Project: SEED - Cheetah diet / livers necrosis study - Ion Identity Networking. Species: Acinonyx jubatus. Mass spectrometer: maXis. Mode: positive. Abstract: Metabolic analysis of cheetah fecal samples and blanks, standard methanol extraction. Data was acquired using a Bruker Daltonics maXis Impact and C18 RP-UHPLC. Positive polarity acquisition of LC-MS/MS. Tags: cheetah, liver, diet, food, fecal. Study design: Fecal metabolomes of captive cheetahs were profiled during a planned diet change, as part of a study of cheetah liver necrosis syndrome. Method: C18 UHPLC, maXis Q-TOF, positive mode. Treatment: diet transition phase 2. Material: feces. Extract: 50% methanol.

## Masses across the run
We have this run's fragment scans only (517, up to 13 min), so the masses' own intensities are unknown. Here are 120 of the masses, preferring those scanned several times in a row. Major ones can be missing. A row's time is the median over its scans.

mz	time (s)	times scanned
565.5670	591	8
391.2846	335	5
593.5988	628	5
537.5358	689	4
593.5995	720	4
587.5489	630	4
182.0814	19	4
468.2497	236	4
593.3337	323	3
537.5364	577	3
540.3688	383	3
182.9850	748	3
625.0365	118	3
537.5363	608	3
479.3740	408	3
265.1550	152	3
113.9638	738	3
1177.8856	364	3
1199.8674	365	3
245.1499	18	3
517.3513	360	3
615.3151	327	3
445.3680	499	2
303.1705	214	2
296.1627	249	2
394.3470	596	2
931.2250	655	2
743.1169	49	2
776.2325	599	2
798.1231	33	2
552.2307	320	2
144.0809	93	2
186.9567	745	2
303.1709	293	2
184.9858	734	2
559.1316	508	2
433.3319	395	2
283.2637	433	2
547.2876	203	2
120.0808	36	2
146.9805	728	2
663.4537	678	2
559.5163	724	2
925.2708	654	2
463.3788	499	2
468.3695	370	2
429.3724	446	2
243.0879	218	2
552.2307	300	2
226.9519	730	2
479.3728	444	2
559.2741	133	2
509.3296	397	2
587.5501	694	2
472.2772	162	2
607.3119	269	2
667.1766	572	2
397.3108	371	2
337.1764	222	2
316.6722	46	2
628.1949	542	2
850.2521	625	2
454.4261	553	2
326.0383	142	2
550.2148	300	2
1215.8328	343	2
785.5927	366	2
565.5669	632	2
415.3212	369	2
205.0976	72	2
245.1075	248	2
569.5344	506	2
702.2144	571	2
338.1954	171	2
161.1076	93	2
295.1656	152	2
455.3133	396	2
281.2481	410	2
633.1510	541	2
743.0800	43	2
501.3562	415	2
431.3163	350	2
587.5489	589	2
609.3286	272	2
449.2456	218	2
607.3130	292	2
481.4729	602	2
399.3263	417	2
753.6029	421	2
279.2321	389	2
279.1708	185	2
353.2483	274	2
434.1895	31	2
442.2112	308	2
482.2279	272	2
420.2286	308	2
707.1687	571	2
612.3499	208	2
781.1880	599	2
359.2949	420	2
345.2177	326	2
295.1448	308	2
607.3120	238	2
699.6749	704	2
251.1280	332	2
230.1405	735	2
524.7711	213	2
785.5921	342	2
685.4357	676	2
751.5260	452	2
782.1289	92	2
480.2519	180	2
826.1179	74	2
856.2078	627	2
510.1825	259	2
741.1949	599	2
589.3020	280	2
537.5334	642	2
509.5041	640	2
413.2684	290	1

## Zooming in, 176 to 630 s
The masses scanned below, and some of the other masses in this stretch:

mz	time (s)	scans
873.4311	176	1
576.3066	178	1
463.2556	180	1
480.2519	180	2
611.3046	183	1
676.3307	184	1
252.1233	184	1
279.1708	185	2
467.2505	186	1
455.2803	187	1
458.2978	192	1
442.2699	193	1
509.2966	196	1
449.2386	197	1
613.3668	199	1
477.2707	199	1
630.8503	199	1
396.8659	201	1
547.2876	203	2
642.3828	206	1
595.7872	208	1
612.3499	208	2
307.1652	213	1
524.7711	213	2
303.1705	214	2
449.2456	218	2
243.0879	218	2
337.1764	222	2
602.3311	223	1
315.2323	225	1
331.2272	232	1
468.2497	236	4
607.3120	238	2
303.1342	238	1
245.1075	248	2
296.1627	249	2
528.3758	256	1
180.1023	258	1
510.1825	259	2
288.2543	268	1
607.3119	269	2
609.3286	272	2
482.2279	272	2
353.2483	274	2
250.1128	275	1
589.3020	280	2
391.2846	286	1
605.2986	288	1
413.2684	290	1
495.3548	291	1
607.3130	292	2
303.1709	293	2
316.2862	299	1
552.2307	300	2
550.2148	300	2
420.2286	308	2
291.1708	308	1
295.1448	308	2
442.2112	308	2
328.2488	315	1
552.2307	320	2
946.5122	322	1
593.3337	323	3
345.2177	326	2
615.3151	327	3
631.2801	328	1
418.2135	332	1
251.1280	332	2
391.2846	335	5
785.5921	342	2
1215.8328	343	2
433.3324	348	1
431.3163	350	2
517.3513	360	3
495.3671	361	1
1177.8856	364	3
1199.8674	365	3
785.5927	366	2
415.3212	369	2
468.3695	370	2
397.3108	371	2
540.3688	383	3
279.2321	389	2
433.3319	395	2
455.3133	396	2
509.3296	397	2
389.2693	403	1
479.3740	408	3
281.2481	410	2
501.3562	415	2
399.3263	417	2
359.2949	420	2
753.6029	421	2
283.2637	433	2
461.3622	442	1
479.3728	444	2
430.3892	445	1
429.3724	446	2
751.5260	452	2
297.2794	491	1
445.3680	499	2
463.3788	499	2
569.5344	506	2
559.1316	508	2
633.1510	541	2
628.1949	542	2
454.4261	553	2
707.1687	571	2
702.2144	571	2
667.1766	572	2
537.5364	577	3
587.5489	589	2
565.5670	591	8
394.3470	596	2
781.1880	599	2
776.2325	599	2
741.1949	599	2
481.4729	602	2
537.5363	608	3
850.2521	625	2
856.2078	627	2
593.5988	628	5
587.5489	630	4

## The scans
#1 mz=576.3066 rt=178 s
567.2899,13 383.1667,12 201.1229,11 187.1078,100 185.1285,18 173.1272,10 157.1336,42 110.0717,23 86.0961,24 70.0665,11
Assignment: Small ions: 157.1336 C8H17N2O+, 110.0717 C5H8N3+, 86.0961 C5H12N+. Commonly read as 110.0717 (histidine immonium), 86.0961 (leucine or isoleucine immonium), though other structures fit. Formula: undetermined. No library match.

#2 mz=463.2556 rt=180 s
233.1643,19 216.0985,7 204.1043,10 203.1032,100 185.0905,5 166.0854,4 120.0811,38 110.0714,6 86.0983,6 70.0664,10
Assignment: Ion formula C23H35N4O6+; adduct and structure open. Class: Polypeptides.
Annotated peaks:
  110.0714 C5H8N3+
  120.0811 C8H10N+
  203.1032 C8H15N2O4+
  216.0985 C8H14N3O4+
  233.1643 C14H21N2O+

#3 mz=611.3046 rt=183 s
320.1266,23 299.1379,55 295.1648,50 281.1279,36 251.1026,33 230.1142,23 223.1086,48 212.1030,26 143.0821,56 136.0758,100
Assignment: Likely formula C27H42N6O10 ([M+H]+, ion C27H43N6O10+). Class: Polypeptides.
Structure candidates for C27H42N6O10 [M+H]+, most likely first:
  CC(C)CC(NC(=O)C(Cc1ccc(O)cc1)NC(=O)C(CO)NC(=O)C(CO)NC(=O)C(C)NC(=O)C(C)N)C(=O)O (in silico), p=10%
  CCC(C)C(NC(=O)C(Cc1ccc(O)cc1)NC(=O)C(CO)NC(=O)C(CO)NC(=O)C(C)NC(=O)C(C)N)C(=O)O (in silico), p=5%
  other, p=85%
Annotated peaks:
  136.0758 C8H10NO+
  143.0821 C6H11N2O2+
  212.1030 C9H14N3O3+
  223.1086 C11H15N2O3+
  230.1142 C9H16N3O4+
  251.1026 C12H15N2O4+
  281.1279 C17H17N2O2+
  295.1648 C15H23N2O4+
  299.1379 C15H17N5O2+•

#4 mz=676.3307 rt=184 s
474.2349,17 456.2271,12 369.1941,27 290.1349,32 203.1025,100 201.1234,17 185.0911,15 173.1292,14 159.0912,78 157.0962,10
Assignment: Likely formula C31H45N7O10 ([M+H]+, ion C31H46N7O10+). Class: Polypeptides.
Structure candidates for C31H45N7O10 [M+H]+, most likely first:
  CC(C)C(N)C(=O)NC(C(=O)NC(Cc1c[nH]c2ccccc12)C(=O)NC(CO)C(=O)N1CCCC1C(=O)NC(CO)C(=O)O)C(C)O (in silico), p=19%
  other, p=81%
Annotated peaks:
  159.0912 C10H11N2+
  173.1292 C8H17N2O2+
  185.0911 C6H11N5O2+•
  201.1234 C9H17N2O3+
  203.1025 C8H15N2O4+
  290.1349 C11H20N3O6+
  456.2271 C25H32N2O6+•

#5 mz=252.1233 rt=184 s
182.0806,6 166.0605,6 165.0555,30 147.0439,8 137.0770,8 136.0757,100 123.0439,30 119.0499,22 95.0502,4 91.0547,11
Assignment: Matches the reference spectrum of Tyr-C4:0. Formula C13H17NO4, ion [M+H]+, structure CCCC(=O)NC(Cc1ccc(O)cc1)C(=O)O.
Annotated peaks:
  91.0547 C7H7+ benzyl/tropylium
  95.0502 C6H7O+
  119.0499 C8H7O+
  123.0439 C7H7O2+
  136.0757 C8H10NO+ tyrosine immonium
  147.0439 C9H7O2+
  165.0555 C9H9O3+
  182.0806 C9H12NO3+

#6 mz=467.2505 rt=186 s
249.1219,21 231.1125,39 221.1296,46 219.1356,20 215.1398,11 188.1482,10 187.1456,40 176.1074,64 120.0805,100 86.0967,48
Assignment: Likely formula C22H34N4O7 ([M+H]+, ion C22H35N4O7+). Class: Polypeptides.
Structure candidates for C22H34N4O7 [M+H]+, most likely first:
  CC(C)CC(NC(=O)C(NC(=O)C(N)Cc1ccccc1)C(C)O)C(=O)NC(CO)C(=O)O (in silico), p=16%
  CCC(C)C(NC(=O)C(NC(=O)C(N)Cc1ccccc1)C(C)O)C(=O)NC(CO)C(=O)O (in silico), p=7%
  other, p=77%
Annotated peaks:
  86.0967 C5H12N+
  120.0805 C8H10N+
  176.1074 C11H14NO+
  215.1398 C10H19N2O3+
  221.1296 C12H17N2O2+
  231.1125 C13H15N2O2+

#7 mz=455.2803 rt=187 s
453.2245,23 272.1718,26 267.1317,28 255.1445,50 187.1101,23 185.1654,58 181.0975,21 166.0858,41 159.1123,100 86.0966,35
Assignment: Small ions: 86.0966 C5H12N+. Commonly read as 86.0966 (leucine or isoleucine immonium), though other structures fit. Formula: undetermined. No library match.

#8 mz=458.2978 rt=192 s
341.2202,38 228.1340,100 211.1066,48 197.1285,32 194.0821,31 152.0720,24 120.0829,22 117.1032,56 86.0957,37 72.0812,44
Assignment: Likely formula C21H39N5O6 ([M+H]+, ion C21H40N5O6+).
Structure candidates for C21H39N5O6 [M+H]+, most likely first:
  CC(C)CC(NC(=O)C(CCC(N)=O)NC(=O)C(N)C(C)C)C(=O)NC(C(=O)O)C(C)C (in silico), p=11%
  CCC(C)C(NC(=O)C(CCC(N)=O)NC(=O)C(N)C(C)C)C(=O)NC(C(=O)O)C(C)C (in silico), p=3%
  other, p=86%
Annotated peaks:
  72.0812 C4H10N+
  86.0957 C5H12N+
  117.1032 C5H13N2O+
  194.0821 C10H12NO3+
  197.1285 C10H17N2O2+
  211.1066 C8H13N5O2+•
  228.1340 C10H18N3O3+

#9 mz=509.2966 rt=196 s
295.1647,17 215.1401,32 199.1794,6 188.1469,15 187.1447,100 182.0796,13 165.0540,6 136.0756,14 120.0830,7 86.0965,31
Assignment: Likely formula C25H40N4O7 ([M+H]+, ion C25H41N4O7+). Class: Polypeptides.
Structure candidates for C25H40N4O7 [M+H]+, most likely first:
  CCC(C)C(NC(=O)C(N)C(C)O)C(=O)NC(CC(C)C)C(=O)NC(Cc1ccc(O)cc1)C(=O)O (in silico), p=7%
  CC(C)CC(NC(=O)C(CC(C)C)NC(=O)C(N)C(C)O)C(=O)NC(Cc1ccc(O)cc1)C(=O)O (in silico), p=4%
  other, p=89%
Annotated peaks:
  86.0965 C5H12N+
  136.0756 C8H10NO+
  165.0540 C9H9O3+
  187.1447 C9H19N2O2+
  215.1401 C10H19N2O3+
  295.1647 C15H23N2O4+

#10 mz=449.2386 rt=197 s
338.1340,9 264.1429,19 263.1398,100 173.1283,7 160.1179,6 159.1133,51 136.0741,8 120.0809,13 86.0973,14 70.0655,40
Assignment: Likely formula C22H32N4O6 ([M+H]+, ion C22H33N4O6+).
Structure candidates for C22H32N4O6 [M+H]+, most likely first:
  CC(C)C(NC(=O)C(N)CO)C(=O)N1CCCC1C(=O)NC(Cc1ccccc1)C(=O)O (in silico), p=22%
  other, p=78%
Annotated peaks:
  70.0655 C4H8N+
  86.0973 C5H12N+
  120.0809 C8H10N+
  159.1133 C7H15N2O2+
  173.1283 C8H17N2O2+
  263.1398 C14H19N2O3+
  338.1340 C15H20N3O6+

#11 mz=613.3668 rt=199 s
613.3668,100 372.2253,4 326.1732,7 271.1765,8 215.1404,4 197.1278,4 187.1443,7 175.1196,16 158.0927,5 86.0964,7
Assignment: Likely formula C27H48N8O8 ([M+H]+, ion C27H49N8O8+). Class: Polypeptides.
Annotated peaks:
  86.0964 C5H12N+
  158.0927 C6H12N3O2+
  175.1196 C6H15N4O2+
  187.1443 C9H19N2O2+
  197.1278 C10H17N2O2+
  271.1765 C12H23N4O3+
  326.1732 C16H20N7O+
  372.2253 C16H30N5O5+
  613.3668 C27H49N8O8+ precursor

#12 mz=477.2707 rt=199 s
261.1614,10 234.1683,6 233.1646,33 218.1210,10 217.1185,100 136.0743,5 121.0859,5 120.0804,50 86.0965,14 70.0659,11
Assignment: Ion formula C24H37N4O6+; adduct and structure open. Class: Polypeptides.
Annotated peaks:
  70.0659 C4H8N+
  86.0965 C5H12N+
  120.0804 C8H10N+
  217.1185 C9H17N2O4+
  233.1646 C14H21N2O+

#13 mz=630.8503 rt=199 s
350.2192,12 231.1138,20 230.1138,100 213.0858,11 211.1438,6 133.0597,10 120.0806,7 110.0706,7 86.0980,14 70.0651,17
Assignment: Small ions: 120.0806 C8H10N+, 70.0651 C4H8N+. Commonly read as 70.0651 (proline immonium), though other structures fit. Formula: undetermined. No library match.

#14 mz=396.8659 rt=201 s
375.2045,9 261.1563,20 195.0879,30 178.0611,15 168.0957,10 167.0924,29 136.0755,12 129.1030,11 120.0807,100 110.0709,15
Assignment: Small ions: 167.0924 C7H11N4O+, 136.0755 C8H10NO+, 120.0807 C8H10N+, 110.0709 C5H8N3+. Commonly read as 120.0807 (phenylalanine immonium), 110.0709 (histidine immonium), though other structures fit. Formula: undetermined. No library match.

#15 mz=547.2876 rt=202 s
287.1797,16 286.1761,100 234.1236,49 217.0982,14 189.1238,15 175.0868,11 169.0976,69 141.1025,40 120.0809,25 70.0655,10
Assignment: Likely formula C26H38N6O7 ([M+H]+, ion C26H39N6O7+). Class: Polypeptides.
Structure candidates for C26H38N6O7 [M+H]+, most likely first:
  CC(NC(=O)C1CCCN1C(=O)C(Cc1ccccc1)NC(=O)C(N)CC(N)=O)C(=O)NC(C(=O)O)C(C)C (in silico), p=23%
  other, p=77%
Annotated peaks:
  70.0655 C4H8N+
  120.0809 C8H10N+
  141.1025 C7H13N2O+
  169.0976 C8H13N2O2+
  175.0868 C10H11N2O+
  189.1238 C8H17N2O3+
  217.0982 C12H13N2O2+
  234.1236 C12H16N3O2+
  286.1761 C13H24N3O4+

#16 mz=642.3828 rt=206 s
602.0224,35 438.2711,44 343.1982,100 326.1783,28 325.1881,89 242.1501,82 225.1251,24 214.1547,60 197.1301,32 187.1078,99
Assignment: Likely formula C29H51N7O9 ([M+H]+, ion C29H52N7O9+).
Annotated peaks:
  187.1078 C8H15N2O3+
  214.1547 C10H20N3O2+
  242.1501 C11H20N3O3+
  325.1881 C15H25N4O4+
  326.1783 C9H24N7O6+
  343.1982 C15H27N4O5+

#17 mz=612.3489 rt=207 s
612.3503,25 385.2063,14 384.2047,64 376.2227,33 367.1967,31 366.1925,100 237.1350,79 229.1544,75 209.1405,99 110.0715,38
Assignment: Likely formula C31H45N7O6 ([M+H]+, ion C31H46N7O6+). Class: Polypeptides.
Annotated peaks:
  110.0715 C5H8N3+
  209.1405 C10H17N4O+
  229.1544 C11H21N2O3+
  237.1350 C11H17N4O2+
  376.2227 C20H30N3O4+
  384.2047 C22H28N2O4+•
  612.3503 C31H46N7O6+ precursor

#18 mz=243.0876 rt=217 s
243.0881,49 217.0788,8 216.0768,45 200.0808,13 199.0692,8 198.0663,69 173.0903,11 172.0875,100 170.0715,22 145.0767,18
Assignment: [M+H]+ of lumichrome (C12H10N4O2); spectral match. Cc1cc2nc3[nH]c(=O)[nH]c(=O)c3nc2cc1C. Class: Pteridines and derivatives.
Annotated peaks:
  145.0767 C9H9N2+
  170.0715 C10H8N3+
  172.0875 C10H10N3+
  198.0663 C11H8N3O+
  216.0768 C11H10N3O2+
  243.0881 C12H11N4O2+ precursor

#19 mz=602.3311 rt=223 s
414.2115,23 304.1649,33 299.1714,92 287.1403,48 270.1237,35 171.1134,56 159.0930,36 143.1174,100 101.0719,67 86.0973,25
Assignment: Likely formula C29H43N7O7 ([M+H]+, ion C29H44N7O7+).
Structure candidates for C29H43N7O7 [M+H]+, most likely first:
  CC(C)CC(NC(=O)CN)C(=O)NC(CCC(N)=O)C(=O)NC(Cc1c[nH]c2ccccc12)C(=O)NC(C(=O)O)C(C)C (in silico), p=7%
  CCC(C)C(NC(=O)CN)C(=O)NC(CCC(N)=O)C(=O)NC(Cc1c[nH]c2ccccc12)C(=O)NC(C(=O)O)C(C)C (in silico), p=5%
  other, p=88%
Annotated peaks:
  86.0973 C5H12N+
  101.0719 C4H9N2O+
  143.1174 C7H15N2O+
  171.1134 C8H15N2O2+
  270.1237 C15H16N3O2+
  287.1403 C16H19N2O3+
  299.1714 C13H23N4O4+
  414.2115 C18H30N4O7+•

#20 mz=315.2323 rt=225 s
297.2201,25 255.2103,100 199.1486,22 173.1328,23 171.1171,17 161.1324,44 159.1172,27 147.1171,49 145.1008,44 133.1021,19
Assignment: Ion formula C21H31O2+; adduct and structure open. Class: Steroids and steroid derivatives.
Annotated peaks:
  133.1021 C10H13+
  145.1008 C11H13+
  147.1171 C11H15+
  159.1172 C12H15+
  161.1324 C12H17+
  171.1171 C13H15+
  173.1328 C13H17+
  199.1486 C15H19+
  255.2103 C19H27+

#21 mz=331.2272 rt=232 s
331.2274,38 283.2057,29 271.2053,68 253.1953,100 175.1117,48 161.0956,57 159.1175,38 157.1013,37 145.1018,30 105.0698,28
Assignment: Ion formula C21H31O3+; adduct and structure open.
Structure candidates for C21H30O3 [M+H]+, most likely first:
  CC(=O)OC1CCC2(C)C(CCC3C4=CCC(=O)C4(C)CCC32)C1, p=11%
  CC(=O)OC1CCC2(C)C(CCC3C4=CC(=O)CC4(C)CCC32)C1, p=7%
  CC(=O)OC1CCC2(C)C(CCC3C4CCC(=O)C(C)=C4CC32)C1, p=5%
  CC(=O)OC1CCC2(C)C3=CC(=O)C4(C)CCCC4C3CCC2C1, p=4%
  other, p=73%
Annotated peaks:
  105.0698 C8H9+
  145.1018 C11H13+
  157.1013 C12H13+
  159.1175 C12H15+
  161.0956 C11H13O+
  175.1117 C12H15O+
  253.1953 C19H25+
  271.2053 C19H27O+
  283.2057 C20H27O+
  331.2274 C21H31O3+ precursor

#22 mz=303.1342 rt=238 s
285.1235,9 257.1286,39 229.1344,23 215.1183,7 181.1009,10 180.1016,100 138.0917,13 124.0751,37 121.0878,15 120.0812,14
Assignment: Likely formula C16H18N2O4 ([M+H]+, ion C16H19N2O4+).
Annotated peaks:
  120.0812 C8H10N+
  121.0878 C8H11N+•
  124.0751 C7H10NO+
  138.0917 C8H12NO+
  180.1016 C10H14NO2+
  181.1009 C14H13+
  215.1183 C13H15N2O+
  229.1344 C14H17N2O+
  257.1286 C15H17N2O2+
  285.1235 C16H17N2O3+

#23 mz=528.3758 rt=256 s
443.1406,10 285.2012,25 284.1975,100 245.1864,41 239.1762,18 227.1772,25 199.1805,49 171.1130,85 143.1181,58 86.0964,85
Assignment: Likely formula C26H49N5O6 ([M+H]+, ion C26H50N5O6+). Class: Carboxylic acids and derivatives.
Annotated peaks:
  86.0964 C5H12N+
  143.1181 C7H15N2O+
  171.1130 C8H15N2O2+
  199.1805 C11H23N2O+
  239.1762 C13H23N2O2+
  245.1864 C12H25N2O3+
  284.1975 C14H26N3O3+

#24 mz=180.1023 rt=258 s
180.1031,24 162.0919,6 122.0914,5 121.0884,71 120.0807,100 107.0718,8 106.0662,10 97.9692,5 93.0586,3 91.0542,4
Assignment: Likely formula C10H13NO2 ([M+H]+, ion C10H14NO2+). Class: Pyridines and derivatives.
Annotated peaks:
  91.0542 C7H7+
  106.0662 C7H8N+
  120.0807 C8H10N+
  121.0884 C8H11N+•
  162.0919 C10H12NO+
  180.1031 C10H14NO2+ precursor

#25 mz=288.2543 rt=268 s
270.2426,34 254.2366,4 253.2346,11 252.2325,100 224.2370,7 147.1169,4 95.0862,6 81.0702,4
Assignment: Likely formula C16H33NO3 ([M+H]+, ion C16H34NO3+).
Annotated peaks:
  81.0702 C6H9+
  95.0862 C7H11+
  224.2370 C15H30N+
  252.2325 C16H30NO+
  270.2426 C16H32NO2+

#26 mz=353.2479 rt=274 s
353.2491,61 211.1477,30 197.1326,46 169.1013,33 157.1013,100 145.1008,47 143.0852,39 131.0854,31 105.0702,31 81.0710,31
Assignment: Ion formula C24H33O2+; adduct and structure open. Class: Steroids and steroid derivatives.
Annotated peaks:
  105.0702 C8H9+
  131.0854 C10H11+
  143.0852 C11H11+
  145.1008 C11H13+
  157.1013 C12H13+
  169.1013 C13H13+
  197.1326 C15H17+
  211.1477 C16H19+
  353.2491 C24H33O2+ precursor

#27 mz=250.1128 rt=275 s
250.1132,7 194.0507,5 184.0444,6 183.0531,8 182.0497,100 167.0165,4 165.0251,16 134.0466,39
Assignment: Likely formula C11H15N5S ([M+H]+, ion C11H16N5S+). Class: Imidazopyrimidines.
Structure candidates for C11H15N5S [M+H]+, most likely first:
  N-(3-methylbut-2-enyl)-2-methylsulfanyl-7H-purin-6-amine, CSc1nc(NCC=C(C)C)c2[nH]cnc2n1, p=34%
  other, p=66%
Annotated peaks:
  134.0466 C5H4N5+
  182.0497 C6H8N5S+
  194.0507 C7H8N5S+
  250.1132 C11H16N5S+ precursor

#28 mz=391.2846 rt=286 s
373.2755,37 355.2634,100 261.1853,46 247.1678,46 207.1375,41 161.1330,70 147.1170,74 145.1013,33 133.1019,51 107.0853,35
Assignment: Putatively cholic acid (C24H40O5, [M+H-H2O]+): CC(CCC(=O)O)C1CCC2C3C(O)CC4CC(O)CCC4(C)C3CC(O)C12C. (Lipids and lipid-like molecules / Steroids and steroid derivatives).
Annotated peaks:
  107.0853 C8H11+
  133.1019 C10H13+
  145.1013 C11H13+
  147.1170 C11H15+
  161.1330 C12H17+
  207.1375 C13H19O2+
  261.1853 C17H25O2+
  355.2634 C24H35O2+

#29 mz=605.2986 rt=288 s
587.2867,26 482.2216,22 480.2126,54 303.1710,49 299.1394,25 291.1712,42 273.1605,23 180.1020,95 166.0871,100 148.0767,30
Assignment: Likely formula C33H40N4O7 ([M+H]+, ion C33H41N4O7+). Class: Tetrapyrroles and derivatives.
Annotated peaks:
  148.0767 C9H10NO+
  166.0871 C9H12NO2+
  180.1020 C10H14NO2+
  273.1605 C16H21N2O2+
  291.1712 C16H23N2O3+
  299.1394 C17H19N2O3+
  303.1710 C17H23N2O3+
  480.2126 C26H30N3O6+
  482.2216 C30H30N2O4+•
  587.2867 C33H39N4O6+

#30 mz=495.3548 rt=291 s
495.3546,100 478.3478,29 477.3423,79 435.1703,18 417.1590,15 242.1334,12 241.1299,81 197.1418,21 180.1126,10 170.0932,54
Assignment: Likely formula C26H46N4O5 ([M+H]+, ion C26H47N4O5+).
Structure candidates for C26H46N4O5 [M+H]+, most likely first:
  CCCCCCCCCCCCCC(O)CC(=O)NCCC(=O)NC(Cc1cncn1C)C(=O)O (in silico), p=6%
  Cn1cncc1CC(NC(=O)CCNC(=O)CCCCCCCCCCCCCCCO)C(=O)O (in silico), p=4%
  other, p=90%
Annotated peaks:
  170.0932 C7H12N3O2+
  180.1126 C9H14N3O+
  241.1299 C10H17N4O3+
  495.3546 C26H47N4O5+ precursor

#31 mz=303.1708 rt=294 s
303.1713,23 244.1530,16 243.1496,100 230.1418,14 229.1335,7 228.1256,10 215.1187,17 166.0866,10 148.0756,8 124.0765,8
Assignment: Ion formula C17H23N2O3+; adduct and structure open. Class: Tetrapyrroles and derivatives.
Annotated peaks:
  124.0765 C7H10NO+
  148.0756 C9H10NO+
  166.0866 C9H12NO2+
  215.1187 C13H15N2O+
  228.1256 C14H16N2O+•
  229.1335 C14H17N2O+
  230.1418 C14H18N2O+•
  243.1496 C15H19N2O+
  303.1713 C17H23N2O3+ precursor

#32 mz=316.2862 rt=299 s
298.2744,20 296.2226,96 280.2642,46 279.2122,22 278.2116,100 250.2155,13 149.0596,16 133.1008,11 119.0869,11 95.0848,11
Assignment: Losses from the precursor: H2O to 298.2744, 2 H2O to 280.2642. Formula: undetermined. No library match.

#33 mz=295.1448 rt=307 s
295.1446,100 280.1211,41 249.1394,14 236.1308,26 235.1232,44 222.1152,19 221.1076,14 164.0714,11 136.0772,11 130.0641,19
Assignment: Ion formula C18H19N2O2+; adduct and structure open. Class: Indoles and derivatives.
Annotated peaks:
  164.0714 C9H10NO2+
  221.1076 C15H13N2+
  222.1152 C15H14N2+•
  235.1232 C16H15N2+
  236.1308 C16H16N2+•
  249.1394 C17H17N2+
  280.1211 C17H16N2O2+•
  295.1446 C18H19N2O2+ precursor

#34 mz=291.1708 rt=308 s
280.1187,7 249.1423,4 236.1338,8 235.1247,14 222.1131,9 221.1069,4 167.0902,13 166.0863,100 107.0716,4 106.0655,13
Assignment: Candidate ion formulas, none certain: C16H23N2O3+, score 0.64. Top candidate: [M+H]+ of C16H22N2O3. If C16H23N2O3+: assigned product ions: 222.1131 C12H16NO3+, 221.1069 C15H13N2+, 166.0863 C9H12NO2+, 106.0655 C7H8N+. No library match.

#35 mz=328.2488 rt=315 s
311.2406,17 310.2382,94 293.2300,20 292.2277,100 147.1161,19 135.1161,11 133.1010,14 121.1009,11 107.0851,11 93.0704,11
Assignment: Tentatively the lipid NAE 16:2;O2 (C18H33NO4, [M+H]+).
Annotated peaks:
  93.0704 C7H9+
  107.0851 C8H11+
  121.1009 C9H13+
  133.1010 C10H13+
  135.1161 C10H15+
  147.1161 C11H15+
  292.2277 C18H30NO2+
  310.2382 C18H32NO3+

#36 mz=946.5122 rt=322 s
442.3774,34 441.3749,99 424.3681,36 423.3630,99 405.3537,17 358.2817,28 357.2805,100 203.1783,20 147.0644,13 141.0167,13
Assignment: Formula: undetermined. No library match.

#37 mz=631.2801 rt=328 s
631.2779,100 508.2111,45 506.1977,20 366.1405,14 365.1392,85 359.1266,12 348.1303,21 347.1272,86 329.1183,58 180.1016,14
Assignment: Candidate ion formulas, none certain: C31H43N4O8S+, score 0.08. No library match.

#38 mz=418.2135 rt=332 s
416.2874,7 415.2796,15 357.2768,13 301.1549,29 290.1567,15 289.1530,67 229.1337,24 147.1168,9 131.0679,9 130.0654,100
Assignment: Small ions: 147.1168 C11H15+, 130.0654 C9H8N+. Commonly read as 130.0654 (indole methylene), though other structures fit. Formula: undetermined. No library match.

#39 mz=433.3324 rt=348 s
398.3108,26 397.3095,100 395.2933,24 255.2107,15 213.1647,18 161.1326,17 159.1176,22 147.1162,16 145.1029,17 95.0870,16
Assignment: trihydroxycholestanoic acid, C27H46O5, [M+H-H2O]+, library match (level 2). SMILES CC(CCCC(C)C1CCC2C3C(O)CC4CC(O)CCC4(C)C3CC(O)C12C)C(=O)O. Belongs to Steroids and steroid derivatives.
Annotated peaks:
  147.1162 C11H15+
  159.1176 C12H15+
  161.1326 C12H17+
  213.1647 C16H21+
  255.2107 C19H27+
  397.3095 C27H41O2+

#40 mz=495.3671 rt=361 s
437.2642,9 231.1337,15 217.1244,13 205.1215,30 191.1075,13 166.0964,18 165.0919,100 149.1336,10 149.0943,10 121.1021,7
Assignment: Tentative composition C29H51O6+. This scan alone may not settle the call.
Annotated peaks:
  121.1021 C9H13+
  149.1336 C11H17+
  165.0919 C10H13O2+
  191.1075 C12H15O2+

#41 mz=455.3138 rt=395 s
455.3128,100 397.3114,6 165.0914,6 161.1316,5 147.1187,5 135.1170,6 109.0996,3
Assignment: Tentative composition C27H44NaO4+.
Structure candidates for C27H44O4 [M+Na]+, most likely first:
  C=CCC1C(O)C2C3CCC(C(C)CCC(=O)O)C3(C)CCC2C2(C)CCC(O)CC12, p=16%
  3alpha,7beta-dihydroxy-5beta-cholest-24-en-26-oic acid, CC(=CCCC(C)C1CCC2C3C(O)CC4CC(O)CCC4(C)C3CCC12C)C(=O)O, p=10%
  3alpha,7alpha-Dihydroxy-5beta-cholest-23-en-26-oic acid, CC(C=CCC(C)C1CCC2C3C(O)CC4CC(O)CCC4(C)C3CCC12C)C(=O)O, p=9%
  other, p=65%
Annotated peaks:
  135.1170 C10H15+
  165.0914 C10H13O2+
  397.3114 C27H41O2+
  455.3128 C27H44NaO4+ precursor

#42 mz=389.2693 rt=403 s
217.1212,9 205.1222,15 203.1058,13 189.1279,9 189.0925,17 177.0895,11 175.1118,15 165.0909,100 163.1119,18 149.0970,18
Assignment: Likely formula C24H36O4 ([M+H]+, ion C24H37O4+).
Structure candidates for C24H36O4 [M+H]+, most likely first:
  CC(=CCCC(C)CCCC1(C)CCc2c(C)c(O)c(C)c(C)c2O1)C(=O)O (in silico), p=15%
  CCCCCCCC=CC1(C)CCc2c(C)c(OCC(=O)O)c(C)c(C)c2O1, p=9%
  other, p=76%
Annotated peaks:
  149.0970 C10H13O+
  163.1119 C11H15O+
  165.0909 C10H13O2+
  175.1118 C12H15O+
  189.1279 C13H17O+
  205.1222 C13H17O2+

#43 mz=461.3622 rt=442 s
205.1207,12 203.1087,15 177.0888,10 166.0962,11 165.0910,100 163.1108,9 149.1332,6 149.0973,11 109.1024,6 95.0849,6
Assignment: Ion formula C29H49O4+; adduct and structure open. Class: Prenol lipids. This scan alone may not settle the call.
Annotated peaks:
  95.0849 C7H11+
  149.1332 C11H17+
  165.0910 C10H13O2+

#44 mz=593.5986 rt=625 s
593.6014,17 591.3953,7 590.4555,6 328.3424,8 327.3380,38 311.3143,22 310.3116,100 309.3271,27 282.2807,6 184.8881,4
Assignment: Likely CCCCCCCCCCCCCCCCCC(=O)NCCNC(=O)CCCCCCCCCCCCCCCCC or a close isomer (C38H76N2O2, [M+H]+). Class: Fatty Acyls.
Annotated peaks:
  309.3271 C20H41N2+
  310.3116 C20H40NO+
  327.3380 C20H43N2O+
  593.6014 C38H77N2O2+ precursor

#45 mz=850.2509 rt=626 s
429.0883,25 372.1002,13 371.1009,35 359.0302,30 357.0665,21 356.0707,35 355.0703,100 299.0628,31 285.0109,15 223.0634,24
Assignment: Reads as siloxane background ion.

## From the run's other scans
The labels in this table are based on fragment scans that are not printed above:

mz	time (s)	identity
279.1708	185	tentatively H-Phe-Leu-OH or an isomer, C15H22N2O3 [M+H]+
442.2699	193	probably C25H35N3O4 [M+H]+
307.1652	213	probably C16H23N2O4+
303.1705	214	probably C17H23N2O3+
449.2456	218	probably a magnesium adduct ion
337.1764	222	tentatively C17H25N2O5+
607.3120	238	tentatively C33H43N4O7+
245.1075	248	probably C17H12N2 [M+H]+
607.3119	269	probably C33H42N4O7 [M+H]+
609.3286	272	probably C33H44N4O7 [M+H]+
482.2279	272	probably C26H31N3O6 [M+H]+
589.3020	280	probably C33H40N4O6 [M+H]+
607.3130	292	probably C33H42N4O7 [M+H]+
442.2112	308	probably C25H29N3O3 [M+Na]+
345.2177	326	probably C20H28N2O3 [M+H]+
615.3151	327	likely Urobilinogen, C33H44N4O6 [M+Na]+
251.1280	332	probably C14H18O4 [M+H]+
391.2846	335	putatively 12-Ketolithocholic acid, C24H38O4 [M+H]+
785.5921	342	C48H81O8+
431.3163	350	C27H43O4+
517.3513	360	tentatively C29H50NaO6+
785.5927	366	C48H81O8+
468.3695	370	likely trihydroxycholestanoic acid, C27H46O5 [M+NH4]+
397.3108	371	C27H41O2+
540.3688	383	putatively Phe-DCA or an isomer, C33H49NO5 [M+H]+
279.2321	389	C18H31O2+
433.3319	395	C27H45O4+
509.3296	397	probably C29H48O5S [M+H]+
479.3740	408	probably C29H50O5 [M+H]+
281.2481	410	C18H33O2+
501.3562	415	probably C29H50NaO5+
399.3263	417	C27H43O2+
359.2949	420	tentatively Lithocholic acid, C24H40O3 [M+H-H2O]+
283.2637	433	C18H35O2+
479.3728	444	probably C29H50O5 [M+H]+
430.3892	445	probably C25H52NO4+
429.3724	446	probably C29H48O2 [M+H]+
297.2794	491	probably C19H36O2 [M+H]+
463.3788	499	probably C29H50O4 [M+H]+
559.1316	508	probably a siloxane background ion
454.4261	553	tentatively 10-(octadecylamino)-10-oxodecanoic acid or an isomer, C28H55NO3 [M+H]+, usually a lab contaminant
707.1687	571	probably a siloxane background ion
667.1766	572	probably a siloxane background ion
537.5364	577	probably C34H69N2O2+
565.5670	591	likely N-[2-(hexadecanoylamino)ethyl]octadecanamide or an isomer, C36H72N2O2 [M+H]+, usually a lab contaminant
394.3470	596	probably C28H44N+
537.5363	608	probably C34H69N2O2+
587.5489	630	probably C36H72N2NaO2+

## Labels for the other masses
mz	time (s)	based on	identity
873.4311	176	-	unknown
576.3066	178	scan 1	unknown
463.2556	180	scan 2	C23H35N4O6+
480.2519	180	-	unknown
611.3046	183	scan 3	probably C27H42N6O10 [M+H]+
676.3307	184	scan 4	probably C31H45N7O10 [M+H]+
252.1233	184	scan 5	putatively Tyr-C4:0, C13H17NO4 [M+H]+
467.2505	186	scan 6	probably C22H34N4O7 [M+H]+
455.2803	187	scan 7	unknown
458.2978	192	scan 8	probably C21H39N5O6 [M+H]+
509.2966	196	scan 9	probably C25H40N4O7 [M+H]+
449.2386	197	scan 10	probably C22H32N4O6 [M+H]+
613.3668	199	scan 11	probably C27H48N8O8 [M+H]+
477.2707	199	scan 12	C24H37N4O6+
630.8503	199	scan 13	unknown
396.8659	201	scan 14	unknown
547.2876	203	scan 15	probably C26H38N6O7 [M+H]+
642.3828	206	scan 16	probably C29H51N7O9 [M+H]+
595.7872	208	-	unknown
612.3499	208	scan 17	probably C31H45N7O6 [M+H]+
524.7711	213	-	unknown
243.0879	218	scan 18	putatively lumichrome, C12H10N4O2 [M+H]+
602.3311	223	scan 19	probably C29H43N7O7 [M+H]+
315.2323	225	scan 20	C21H31O2+
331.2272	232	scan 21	C21H31O3+
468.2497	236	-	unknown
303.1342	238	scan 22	probably C16H18N2O4 [M+H]+
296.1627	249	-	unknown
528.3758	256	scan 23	probably C26H49N5O6 [M+H]+
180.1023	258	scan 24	probably C10H13NO2 [M+H]+
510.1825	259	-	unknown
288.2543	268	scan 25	probably C16H33NO3 [M+H]+
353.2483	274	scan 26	C24H33O2+
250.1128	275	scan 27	probably C11H15N5S [M+H]+
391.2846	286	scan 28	putatively cholic acid, C24H40O5 [M+H-H2O]+
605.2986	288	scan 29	probably C33H40N4O7 [M+H]+
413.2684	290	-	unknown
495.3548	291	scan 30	probably C26H46N4O5 [M+H]+
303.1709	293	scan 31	C17H23N2O3+
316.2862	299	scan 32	unknown
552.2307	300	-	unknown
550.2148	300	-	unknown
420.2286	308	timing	probably [M+H]+ of the molecule that gives 442.2112 (C25H29N3O3)
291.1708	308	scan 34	unknown
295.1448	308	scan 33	C18H19N2O2+
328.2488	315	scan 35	tentatively NAE 16:2;O2, C18H33NO4 [M+H]+
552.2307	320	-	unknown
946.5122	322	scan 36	unknown
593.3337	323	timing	probably [M+H]+ of the molecule that gives 615.3151 (likely Urobilinogen)
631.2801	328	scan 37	unknown
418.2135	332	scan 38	unknown
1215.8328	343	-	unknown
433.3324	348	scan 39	putatively trihydroxycholestanoic acid, C27H46O5 [M+H-H2O]+
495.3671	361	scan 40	tentatively C29H51O6+
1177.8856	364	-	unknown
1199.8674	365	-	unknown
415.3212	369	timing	probably [M+H-2H2O]+ of the molecule that gives 468.3695 (likely trihydroxycholestanoic acid)
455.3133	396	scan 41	tentatively C27H44NaO4+
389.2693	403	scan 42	probably C24H36O4 [M+H]+
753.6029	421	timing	probably [2M+H]+ of the molecule that gives 359.2949 (tentatively Lithocholic acid)
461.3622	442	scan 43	probably C29H49O4+
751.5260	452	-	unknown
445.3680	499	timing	probably [M+H-H2O]+ of the molecule that gives 463.3788 (C29H50O4)
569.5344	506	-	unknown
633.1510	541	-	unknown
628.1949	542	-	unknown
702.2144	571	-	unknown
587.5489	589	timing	probably [M+Na]+ of the molecule that gives 565.5670 (likely N-[2-(hexadecanoylamino)ethyl]octadecanamide or an isomer), usually a lab contaminant
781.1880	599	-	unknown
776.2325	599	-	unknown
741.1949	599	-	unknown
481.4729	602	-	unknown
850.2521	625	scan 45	probably a siloxane background ion
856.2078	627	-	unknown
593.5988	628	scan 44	likely CCCCCCCCCCCCCCCCCC(=O)NCCNC(=O)CCCCCCCCCCCCCCCCC or an isomer, C38H76N2O2 [M+H]+, usually a lab contaminant

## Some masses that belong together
- At 308 s, 2 masses probably come from one molecule, C25H29N3O3: 442.2112 [M+Na]+ and 420.2286 [M+H]+.
- At 327 s, 2 masses probably come from one molecule, likely Urobilinogen (C33H44N4O6): 615.3151 [M+Na]+ and 593.3337 [M+H]+.
- At 370 s, 2 masses probably come from one molecule, likely trihydroxycholestanoic acid (C27H46O5): 468.3695 [M+NH4]+ and 415.3212 [M+H-2H2O]+.
- At 420 s, 2 masses probably come from one molecule, tentatively Lithocholic acid (C24H40O3): 359.2949 [M+H-H2O]+ and 753.6029 [2M+H]+.
- At 499 s, 2 masses probably come from one molecule, C29H50O4: 463.3788 [M+H]+ and 445.3680 [M+H-H2O]+.
- At 591 s, 2 masses probably come from one molecule, likely N-[2-(hexadecanoylamino)ethyl]octadecanamide or an isomer (C36H72N2O2), usually a lab contaminant: 565.5670 [M+H]+ and 587.5489 [M+Na]+.